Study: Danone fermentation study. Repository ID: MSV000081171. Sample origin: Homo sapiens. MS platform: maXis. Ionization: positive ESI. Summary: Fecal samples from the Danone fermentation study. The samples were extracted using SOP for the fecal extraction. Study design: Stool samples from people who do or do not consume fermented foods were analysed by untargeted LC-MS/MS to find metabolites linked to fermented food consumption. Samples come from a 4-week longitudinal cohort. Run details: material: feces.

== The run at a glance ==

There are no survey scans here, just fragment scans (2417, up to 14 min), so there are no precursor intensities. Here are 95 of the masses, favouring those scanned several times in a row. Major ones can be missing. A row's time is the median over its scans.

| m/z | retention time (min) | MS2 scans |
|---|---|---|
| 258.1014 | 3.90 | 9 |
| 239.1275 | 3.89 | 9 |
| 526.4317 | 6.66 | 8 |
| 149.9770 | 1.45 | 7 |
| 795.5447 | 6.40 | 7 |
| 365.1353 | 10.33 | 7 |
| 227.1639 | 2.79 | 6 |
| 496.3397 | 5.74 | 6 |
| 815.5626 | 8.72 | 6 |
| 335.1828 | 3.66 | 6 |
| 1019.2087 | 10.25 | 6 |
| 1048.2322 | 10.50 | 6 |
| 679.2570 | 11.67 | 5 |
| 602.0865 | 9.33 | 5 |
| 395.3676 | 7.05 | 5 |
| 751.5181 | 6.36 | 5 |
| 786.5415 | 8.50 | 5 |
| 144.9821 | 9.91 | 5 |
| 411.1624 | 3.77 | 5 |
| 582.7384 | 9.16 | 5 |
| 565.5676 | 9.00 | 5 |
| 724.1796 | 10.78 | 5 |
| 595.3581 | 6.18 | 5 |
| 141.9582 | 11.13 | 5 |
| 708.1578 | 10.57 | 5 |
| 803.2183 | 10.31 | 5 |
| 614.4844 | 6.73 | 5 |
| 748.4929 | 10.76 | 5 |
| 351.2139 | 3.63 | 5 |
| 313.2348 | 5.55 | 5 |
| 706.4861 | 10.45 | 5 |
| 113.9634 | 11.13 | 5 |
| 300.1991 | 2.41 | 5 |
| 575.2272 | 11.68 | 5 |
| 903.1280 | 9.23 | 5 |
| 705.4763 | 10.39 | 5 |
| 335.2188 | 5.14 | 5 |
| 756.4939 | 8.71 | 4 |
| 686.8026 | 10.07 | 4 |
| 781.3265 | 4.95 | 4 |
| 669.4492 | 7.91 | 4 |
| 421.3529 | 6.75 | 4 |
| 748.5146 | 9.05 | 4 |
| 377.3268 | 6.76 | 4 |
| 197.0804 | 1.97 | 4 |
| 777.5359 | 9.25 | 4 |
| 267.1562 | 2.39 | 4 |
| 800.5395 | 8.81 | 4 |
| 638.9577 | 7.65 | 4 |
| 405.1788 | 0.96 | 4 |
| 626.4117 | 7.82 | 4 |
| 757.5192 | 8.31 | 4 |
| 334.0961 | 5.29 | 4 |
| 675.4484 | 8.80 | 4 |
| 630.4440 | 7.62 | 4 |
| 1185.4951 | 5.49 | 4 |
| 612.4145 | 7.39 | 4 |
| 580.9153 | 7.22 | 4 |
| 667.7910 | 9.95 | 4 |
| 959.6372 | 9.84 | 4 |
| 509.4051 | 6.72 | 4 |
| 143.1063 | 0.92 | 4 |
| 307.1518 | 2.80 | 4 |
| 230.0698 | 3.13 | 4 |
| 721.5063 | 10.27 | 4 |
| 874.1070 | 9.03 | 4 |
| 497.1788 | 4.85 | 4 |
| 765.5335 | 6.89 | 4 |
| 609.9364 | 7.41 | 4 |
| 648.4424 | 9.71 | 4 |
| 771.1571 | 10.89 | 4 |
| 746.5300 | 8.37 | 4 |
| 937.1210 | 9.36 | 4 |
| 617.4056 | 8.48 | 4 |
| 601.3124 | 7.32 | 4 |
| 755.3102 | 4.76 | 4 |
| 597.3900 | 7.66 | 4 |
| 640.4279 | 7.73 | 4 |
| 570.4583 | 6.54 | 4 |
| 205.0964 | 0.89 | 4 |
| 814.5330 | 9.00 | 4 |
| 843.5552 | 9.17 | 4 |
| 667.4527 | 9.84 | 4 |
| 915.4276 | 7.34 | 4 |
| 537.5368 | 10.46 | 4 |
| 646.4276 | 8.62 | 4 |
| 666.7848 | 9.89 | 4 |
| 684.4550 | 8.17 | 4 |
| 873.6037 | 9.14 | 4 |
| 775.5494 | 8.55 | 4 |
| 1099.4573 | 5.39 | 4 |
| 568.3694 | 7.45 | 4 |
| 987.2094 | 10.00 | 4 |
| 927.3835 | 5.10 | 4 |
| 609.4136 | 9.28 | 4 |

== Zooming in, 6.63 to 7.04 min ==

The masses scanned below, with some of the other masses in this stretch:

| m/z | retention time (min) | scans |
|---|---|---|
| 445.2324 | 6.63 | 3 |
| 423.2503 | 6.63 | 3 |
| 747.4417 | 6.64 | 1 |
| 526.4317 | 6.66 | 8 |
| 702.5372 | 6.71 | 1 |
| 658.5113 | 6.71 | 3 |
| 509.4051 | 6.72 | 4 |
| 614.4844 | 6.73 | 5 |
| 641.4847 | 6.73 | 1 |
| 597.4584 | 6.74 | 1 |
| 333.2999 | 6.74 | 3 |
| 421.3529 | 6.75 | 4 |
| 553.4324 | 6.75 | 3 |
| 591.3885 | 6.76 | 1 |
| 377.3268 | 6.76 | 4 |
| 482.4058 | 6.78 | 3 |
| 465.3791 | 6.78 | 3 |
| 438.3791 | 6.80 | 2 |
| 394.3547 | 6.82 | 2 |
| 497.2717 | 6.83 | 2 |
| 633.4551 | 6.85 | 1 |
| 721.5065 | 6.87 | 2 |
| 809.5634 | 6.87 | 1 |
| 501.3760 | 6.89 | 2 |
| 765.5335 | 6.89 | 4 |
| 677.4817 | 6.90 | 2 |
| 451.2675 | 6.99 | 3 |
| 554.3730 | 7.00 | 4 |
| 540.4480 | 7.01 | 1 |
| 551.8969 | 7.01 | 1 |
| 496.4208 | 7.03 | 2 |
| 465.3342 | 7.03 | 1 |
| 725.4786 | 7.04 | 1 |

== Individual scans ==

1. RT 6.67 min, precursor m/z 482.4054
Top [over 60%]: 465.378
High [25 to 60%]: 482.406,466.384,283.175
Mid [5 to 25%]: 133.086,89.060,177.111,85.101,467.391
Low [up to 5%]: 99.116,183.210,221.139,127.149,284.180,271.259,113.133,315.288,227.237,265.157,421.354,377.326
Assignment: Likely formula C25H52O7 ([M+NH4]+, ion C25H56NO7+). Class: Organooxygen compounds.
Ranked candidates for C25H52O7 [M+NH4]+: CCCCCCCCCCCCCOCCOCCOCCOCCOCCOCCO (0.33); CC(C)CCCCCCCCCCOCCOCCOCCOCCOCCOCCO (0.15); other (0.52)
Fragment ions: 85.101 C6H13+; 99.116 C7H15+; 183.210 C13H27+; 283.175 C12H27O7+ (loss of C13H29N); 465.378 C25H53O7+ (loss of NH3); 482.406 C25H56NO7+ (precursor)

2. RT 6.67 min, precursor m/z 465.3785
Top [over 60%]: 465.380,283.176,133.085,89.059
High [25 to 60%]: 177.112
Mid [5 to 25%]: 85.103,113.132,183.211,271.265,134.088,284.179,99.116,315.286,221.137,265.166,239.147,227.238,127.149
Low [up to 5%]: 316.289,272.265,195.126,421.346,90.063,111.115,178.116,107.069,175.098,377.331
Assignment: Appears at about the same time as scan 1, and the two masses fit one molecule, C25H52O7, as [M+NH4]+ there and [M+H]+ here. That would make the ion C25H53O7+.
Ranked candidates for C25H52O7 [M+H]+: CCCCCCCCCCCCCOCCOCCOCCOCCOCCOCCO (0.34); CC(C)CCCCCCCCCCOCCOCCOCCOCCOCCOCCO (0.13); other (0.53)
Fragment ions: 113.132 C8H17+; 127.149 C9H19+; 183.211 C13H27+; 227.238 C15H31O+; 239.147 C10H23O6+; 283.176 C12H27O7+ (loss of C13H26); 465.380 C25H53O7+ (precursor)

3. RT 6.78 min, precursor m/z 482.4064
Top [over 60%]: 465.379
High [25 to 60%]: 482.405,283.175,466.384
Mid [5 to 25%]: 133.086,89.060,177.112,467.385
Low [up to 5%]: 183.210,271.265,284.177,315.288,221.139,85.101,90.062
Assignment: Likely formula C25H52O7 ([M+NH4]+, ion C25H56NO7+). Class: Organooxygen compounds.
Ranked candidates for C25H52O7 [M+NH4]+: CCCCCCCCCCCCCOCCOCCOCCOCCOCCOCCO (0.33); CC(C)CCCCCCCCCCOCCOCCOCCOCCOCCOCCO (0.15); other (0.52)
Fragment ions: 183.210 C13H27+; 283.175 C12H27O7+ (loss of C13H29N); 465.379 C25H53O7+ (loss of NH3); 482.405 C25H56NO7+ (precursor)

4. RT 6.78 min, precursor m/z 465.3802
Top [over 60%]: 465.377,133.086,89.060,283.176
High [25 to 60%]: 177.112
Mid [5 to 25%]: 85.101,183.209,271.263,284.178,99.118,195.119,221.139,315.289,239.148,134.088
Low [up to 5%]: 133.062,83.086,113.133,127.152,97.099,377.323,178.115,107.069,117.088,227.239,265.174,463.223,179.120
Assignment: Appears at about the same time as scan 1, and the two masses fit one molecule, C25H52O7, as [M+NH4]+ there and [M+H]+ here. The ion is then C25H53O7+.
Ranked candidates for C25H52O7 [M+H]+: CCCCCCCCCCCCCOCCOCCOCCOCCOCCOCCO (0.34); CC(C)CCCCCCCCCCOCCOCCOCCOCCOCCOCCO (0.13); other (0.53)
Fragment ions: 85.101 C6H13+; 113.133 C8H17+; 239.148 C10H23O6+; 271.263 C17H35O2+ (loss of C8H18O5); 283.176 C12H27O7+ (loss of C13H26); 315.289 C19H39O3+ (loss of C6H14O4); 465.377 C25H53O7+ (precursor)

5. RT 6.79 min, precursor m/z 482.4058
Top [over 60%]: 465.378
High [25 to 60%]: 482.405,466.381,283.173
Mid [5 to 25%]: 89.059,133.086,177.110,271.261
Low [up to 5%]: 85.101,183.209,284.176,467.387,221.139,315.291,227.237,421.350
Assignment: Ion formula C25H56NO7+; adduct and structure open. Another ion of the same compound would help confirm this.
Fragment ions: 85.101 C6H13+; 465.378 C25H53O7+ (loss of NH3); 482.405 C25H56NO7+ (precursor)

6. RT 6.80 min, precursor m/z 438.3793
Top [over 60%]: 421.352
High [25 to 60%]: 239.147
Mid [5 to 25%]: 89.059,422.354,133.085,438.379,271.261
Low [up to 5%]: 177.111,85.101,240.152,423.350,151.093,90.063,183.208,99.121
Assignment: Likely formula C23H48O6 ([M+NH4]+, ion C23H52NO6+).
Ranked candidates for C23H48O6 [M+NH4]+: 2-[2-[2-[2-(2-tridecoxyethoxy)ethoxy]ethoxy]ethoxy]ethanol, CCCCCCCCCCCCCOCCOCCOCCOCCOCCO (0.37); CCCCCCCCCCC(C)COCCOCCOCCOCCOCCO (in silico) (0.03); other (0.60)
Fragment ions: 239.147 C10H23O6+ (loss of C13H29N); 421.352 C23H49O6+ (loss of NH3); 438.379 C23H52NO6+ (precursor)

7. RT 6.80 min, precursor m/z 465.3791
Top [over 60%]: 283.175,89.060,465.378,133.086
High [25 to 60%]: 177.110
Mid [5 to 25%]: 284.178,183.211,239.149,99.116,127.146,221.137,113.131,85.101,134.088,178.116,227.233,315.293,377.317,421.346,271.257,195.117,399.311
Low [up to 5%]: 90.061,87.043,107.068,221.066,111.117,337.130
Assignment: Comes out with scan 1, and together they fit one molecule, C25H52O7, as [M+NH4]+ there and [M+H]+ here. That would make the ion C25H53O7+.
Ranked candidates for C25H52O7 [M+H]+: CCCCCCCCCCCCCOCCOCCOCCOCCOCCOCCO (0.34); CC(C)CCCCCCCCCCOCCOCCOCCOCCOCCOCCO (0.13); other (0.53)
Fragment ions: 85.101 C6H13+; 99.116 C7H15+; 183.211 C13H27+; 239.149 C10H23O6+; 283.175 C12H27O7+ (loss of C13H26); 399.311 C23H43O5+; 465.378 C25H53O7+ (precursor)

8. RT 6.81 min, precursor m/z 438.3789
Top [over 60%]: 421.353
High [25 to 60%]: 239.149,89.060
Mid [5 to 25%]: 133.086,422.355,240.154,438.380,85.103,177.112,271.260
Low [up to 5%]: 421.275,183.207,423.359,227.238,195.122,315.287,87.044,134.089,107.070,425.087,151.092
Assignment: Likely formula C23H48O6 ([M+NH4]+, ion C23H52NO6+). Class: Organooxygen compounds.
Ranked candidates for C23H48O6 [M+NH4]+: 2-[2-[2-[2-(2-tridecoxyethoxy)ethoxy]ethoxy]ethoxy]ethanol, CCCCCCCCCCCCCOCCOCCOCCOCCOCCO (0.37); CCCCCCCCCCC(C)COCCOCCOCCOCCOCCO (in silico) (0.03); other (0.60)
Fragment ions: 239.149 C10H23O6+ (loss of C13H29N); 421.353 C23H49O6+ (loss of NH3); 438.380 C23H52NO6+ (precursor)

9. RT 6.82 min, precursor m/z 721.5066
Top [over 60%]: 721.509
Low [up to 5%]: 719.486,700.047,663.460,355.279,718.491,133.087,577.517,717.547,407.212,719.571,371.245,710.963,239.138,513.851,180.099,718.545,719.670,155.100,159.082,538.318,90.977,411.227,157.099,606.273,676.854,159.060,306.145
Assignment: Tentative composition C36H74NaO12+. Another ion of the same compound would help confirm this.

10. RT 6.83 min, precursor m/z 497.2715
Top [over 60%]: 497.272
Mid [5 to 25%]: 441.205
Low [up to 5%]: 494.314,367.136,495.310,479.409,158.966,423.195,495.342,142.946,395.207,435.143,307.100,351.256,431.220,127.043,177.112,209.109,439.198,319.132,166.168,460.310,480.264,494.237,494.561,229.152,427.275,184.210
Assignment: Tentative composition C28H42NaO4S+. This scan alone may not settle the call.

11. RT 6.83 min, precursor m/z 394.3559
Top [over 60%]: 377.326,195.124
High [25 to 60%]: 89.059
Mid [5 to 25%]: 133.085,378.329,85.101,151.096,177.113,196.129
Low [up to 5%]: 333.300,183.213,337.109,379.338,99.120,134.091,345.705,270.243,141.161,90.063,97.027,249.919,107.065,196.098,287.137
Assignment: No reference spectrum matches. Formula: undetermined. Small ions: 89.059 C4H9O2+, 85.101 C6H13+.

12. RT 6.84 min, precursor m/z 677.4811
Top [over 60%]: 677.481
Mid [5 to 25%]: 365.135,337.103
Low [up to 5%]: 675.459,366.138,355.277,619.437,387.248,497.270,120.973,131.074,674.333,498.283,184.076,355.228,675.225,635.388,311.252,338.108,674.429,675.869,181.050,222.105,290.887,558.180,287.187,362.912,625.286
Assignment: Tentative composition C34H70NaO11+. Another ion of the same compound would help confirm this.

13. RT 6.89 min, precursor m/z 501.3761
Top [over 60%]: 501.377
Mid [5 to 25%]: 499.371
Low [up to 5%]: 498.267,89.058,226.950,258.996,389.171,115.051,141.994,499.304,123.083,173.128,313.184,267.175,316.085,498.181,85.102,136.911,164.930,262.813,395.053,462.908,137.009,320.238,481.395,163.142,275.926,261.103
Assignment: Tentative composition C26H54NaO7+. Another ion of the same compound would help confirm this.

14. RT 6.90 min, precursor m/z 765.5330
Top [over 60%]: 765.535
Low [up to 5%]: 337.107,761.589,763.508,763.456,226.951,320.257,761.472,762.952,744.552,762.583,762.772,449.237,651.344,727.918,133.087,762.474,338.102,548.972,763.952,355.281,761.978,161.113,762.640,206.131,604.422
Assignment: Tentative composition C38H78NaO13+. Another ion of the same compound would help confirm this.

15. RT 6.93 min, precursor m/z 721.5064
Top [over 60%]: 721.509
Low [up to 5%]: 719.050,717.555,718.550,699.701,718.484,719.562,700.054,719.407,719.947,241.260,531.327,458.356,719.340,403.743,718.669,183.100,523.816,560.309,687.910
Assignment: Tentative composition C36H74NaO12+. Another ion of the same compound would help confirm this.

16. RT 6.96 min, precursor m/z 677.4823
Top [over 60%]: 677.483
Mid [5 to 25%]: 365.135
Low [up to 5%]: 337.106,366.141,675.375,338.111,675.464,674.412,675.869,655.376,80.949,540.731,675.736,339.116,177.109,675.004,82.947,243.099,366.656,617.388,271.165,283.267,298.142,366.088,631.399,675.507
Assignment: Tentative composition C34H70NaO11+. Another ion of the same compound would help confirm this.

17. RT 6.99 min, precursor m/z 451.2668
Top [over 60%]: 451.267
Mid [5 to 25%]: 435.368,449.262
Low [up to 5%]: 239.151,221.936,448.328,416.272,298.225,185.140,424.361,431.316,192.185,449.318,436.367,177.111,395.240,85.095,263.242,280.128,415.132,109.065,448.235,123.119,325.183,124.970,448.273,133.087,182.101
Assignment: Ion formula C23H40NaO7+; adduct and structure open. Another ion of the same compound would help confirm this.

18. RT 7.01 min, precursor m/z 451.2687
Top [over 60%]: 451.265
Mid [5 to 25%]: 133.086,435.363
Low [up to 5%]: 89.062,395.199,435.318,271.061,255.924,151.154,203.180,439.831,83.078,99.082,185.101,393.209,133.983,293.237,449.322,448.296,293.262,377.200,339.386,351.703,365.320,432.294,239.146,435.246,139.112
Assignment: Tentative composition C23H40NaO7+. Another ion of the same compound would help confirm this.

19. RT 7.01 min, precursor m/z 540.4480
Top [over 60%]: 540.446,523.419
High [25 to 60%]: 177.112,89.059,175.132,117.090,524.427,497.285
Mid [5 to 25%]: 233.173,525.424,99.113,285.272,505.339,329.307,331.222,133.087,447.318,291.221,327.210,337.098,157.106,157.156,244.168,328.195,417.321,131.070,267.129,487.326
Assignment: Likely formula C28H58O8 ([M+NH4]+, ion C28H62NO8+). This scan alone may not settle the call.
Ranked candidates for C28H58O8 [M+NH4]+: CCCCCCCCCCCCCCOCCOCCOCCOCCOCCOCCOCCO (0.24); CCCCCCCCOCCOCCOCCOCCOCCOCCOCCOCCCCCC (0.03); other (0.73)
Fragment ions: 117.090 C6H13O2+; 131.070 C6H11O3+; 175.132 C9H19O3+; 244.168 C16H22NO+; 328.195 C13H30NO8+; 523.419 C28H59O8+ (loss of NH3); 540.446 C28H62NO8+ (precursor)

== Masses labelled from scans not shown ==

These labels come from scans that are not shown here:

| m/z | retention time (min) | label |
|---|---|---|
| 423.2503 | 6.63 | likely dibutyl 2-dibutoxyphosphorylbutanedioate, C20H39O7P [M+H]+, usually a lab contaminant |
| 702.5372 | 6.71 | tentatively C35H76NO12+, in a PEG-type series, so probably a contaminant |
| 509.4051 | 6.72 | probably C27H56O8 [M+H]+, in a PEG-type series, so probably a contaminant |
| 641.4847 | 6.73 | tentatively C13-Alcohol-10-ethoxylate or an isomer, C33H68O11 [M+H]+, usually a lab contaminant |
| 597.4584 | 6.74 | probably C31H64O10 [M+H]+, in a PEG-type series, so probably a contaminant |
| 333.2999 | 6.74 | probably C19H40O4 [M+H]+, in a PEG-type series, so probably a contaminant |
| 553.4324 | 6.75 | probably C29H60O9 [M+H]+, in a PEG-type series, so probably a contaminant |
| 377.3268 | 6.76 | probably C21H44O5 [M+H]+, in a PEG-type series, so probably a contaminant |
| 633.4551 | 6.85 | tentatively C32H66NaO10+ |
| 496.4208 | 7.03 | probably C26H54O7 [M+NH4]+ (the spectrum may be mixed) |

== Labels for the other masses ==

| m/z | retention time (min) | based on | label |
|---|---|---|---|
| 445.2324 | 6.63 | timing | probably [M+Na]+ of the molecule that gives 423.2503 (likely dibutyl 2-dibutoxyphosphorylbutanedioate), usually a lab contaminant |
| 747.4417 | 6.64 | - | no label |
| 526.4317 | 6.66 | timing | probably [M+NH4]+ of the molecule that gives 509.4051 (C27H56O8), in a PEG-type series, so probably a contaminant |
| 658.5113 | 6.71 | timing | probably [M+NH4]+ of the molecule that gives 641.4847 (tentatively C13-Alcohol-10-ethoxylate or an isomer), usually a lab contaminant |
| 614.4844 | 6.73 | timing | probably [M+NH4]+ of the molecule that gives 597.4584 (C31H64O10), in a PEG-type series, so probably a contaminant |
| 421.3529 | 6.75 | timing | probably [M+H]+ of the molecule that gives 438.3791 (C23H48O6), in a PEG-type series, so probably a contaminant |
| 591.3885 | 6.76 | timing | probably [M+K]+ of the molecule that gives 553.4324 (C29H60O9), in a PEG-type series, so probably a contaminant |
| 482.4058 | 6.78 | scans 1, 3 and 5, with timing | probably [M+NH4]+ of the molecule that gives 465.3791 (C25H52O7), in a PEG-type series, so probably a contaminant |
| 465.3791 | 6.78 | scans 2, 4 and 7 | probably C25H52O7 [M+H]+, in a PEG-type series, so probably a contaminant |
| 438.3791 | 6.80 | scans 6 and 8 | probably C23H48O6 [M+NH4]+, in a PEG-type series, so probably a contaminant |
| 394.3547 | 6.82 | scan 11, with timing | probably [M+NH4]+ of the molecule that gives 377.3268 (C21H44O5), in a PEG-type series, so probably a contaminant |
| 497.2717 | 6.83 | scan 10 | tentatively C28H42NaO4S+ |
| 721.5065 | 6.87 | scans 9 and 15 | tentatively C36H74NaO12+ |
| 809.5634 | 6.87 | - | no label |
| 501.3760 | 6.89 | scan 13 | tentatively C26H54NaO7+ |
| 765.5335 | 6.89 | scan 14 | tentatively C38H78NaO13+ |
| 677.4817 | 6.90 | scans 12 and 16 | tentatively C34H70NaO11+ |
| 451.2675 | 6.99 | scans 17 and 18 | probably C23H40NaO7+ |
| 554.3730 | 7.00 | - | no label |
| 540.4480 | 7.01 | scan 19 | probably C28H58O8 [M+NH4]+ |
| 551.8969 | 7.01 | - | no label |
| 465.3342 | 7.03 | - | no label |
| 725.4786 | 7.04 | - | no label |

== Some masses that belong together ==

- At 6.63 min, 2 masses probably come from one molecule, likely dibutyl 2-dibutoxyphosphorylbutanedioate (C20H39O7P), usually a lab contaminant: 423.2503 [M+H]+ and 445.2324 [M+Na]+.
- At 6.72 min, 2 masses probably come from one molecule, C27H56O8, in a PEG-type series, so probably a contaminant: 509.4051 [M+H]+ and 526.4317 [M+NH4]+.
- At 6.73 min, 2 masses probably come from one molecule, tentatively C13-Alcohol-10-ethoxylate or an isomer (C33H68O11), usually a lab contaminant: 641.4847 [M+H]+ and 658.5113 [M+NH4]+.
- At 6.74 min, 2 masses probably come from one molecule, C31H64O10, in a PEG-type series, so probably a contaminant: 597.4584 [M+H]+ and 614.4844 [M+NH4]+.
- At 6.75 min, 2 masses probably come from one molecule, C29H60O9, in a PEG-type series, so probably a contaminant: 553.4324 [M+H]+ and 591.3885 [M+K]+.
- At 6.76 min, 2 masses probably come from one molecule, C21H44O5, in a PEG-type series, so probably a contaminant: 377.3268 [M+H]+ and 394.3547 [M+NH4]+.
- At 6.78 min, 2 masses probably come from one molecule, C25H52O7, in a PEG-type series, so probably a contaminant: 465.3791 [M+H]+ and 482.4058 [M+NH4]+.
- At 6.80 min, 2 masses probably come from one molecule, C23H48O6, in a PEG-type series, so probably a contaminant: 438.3791 [M+NH4]+ and 421.3529 [M+H]+.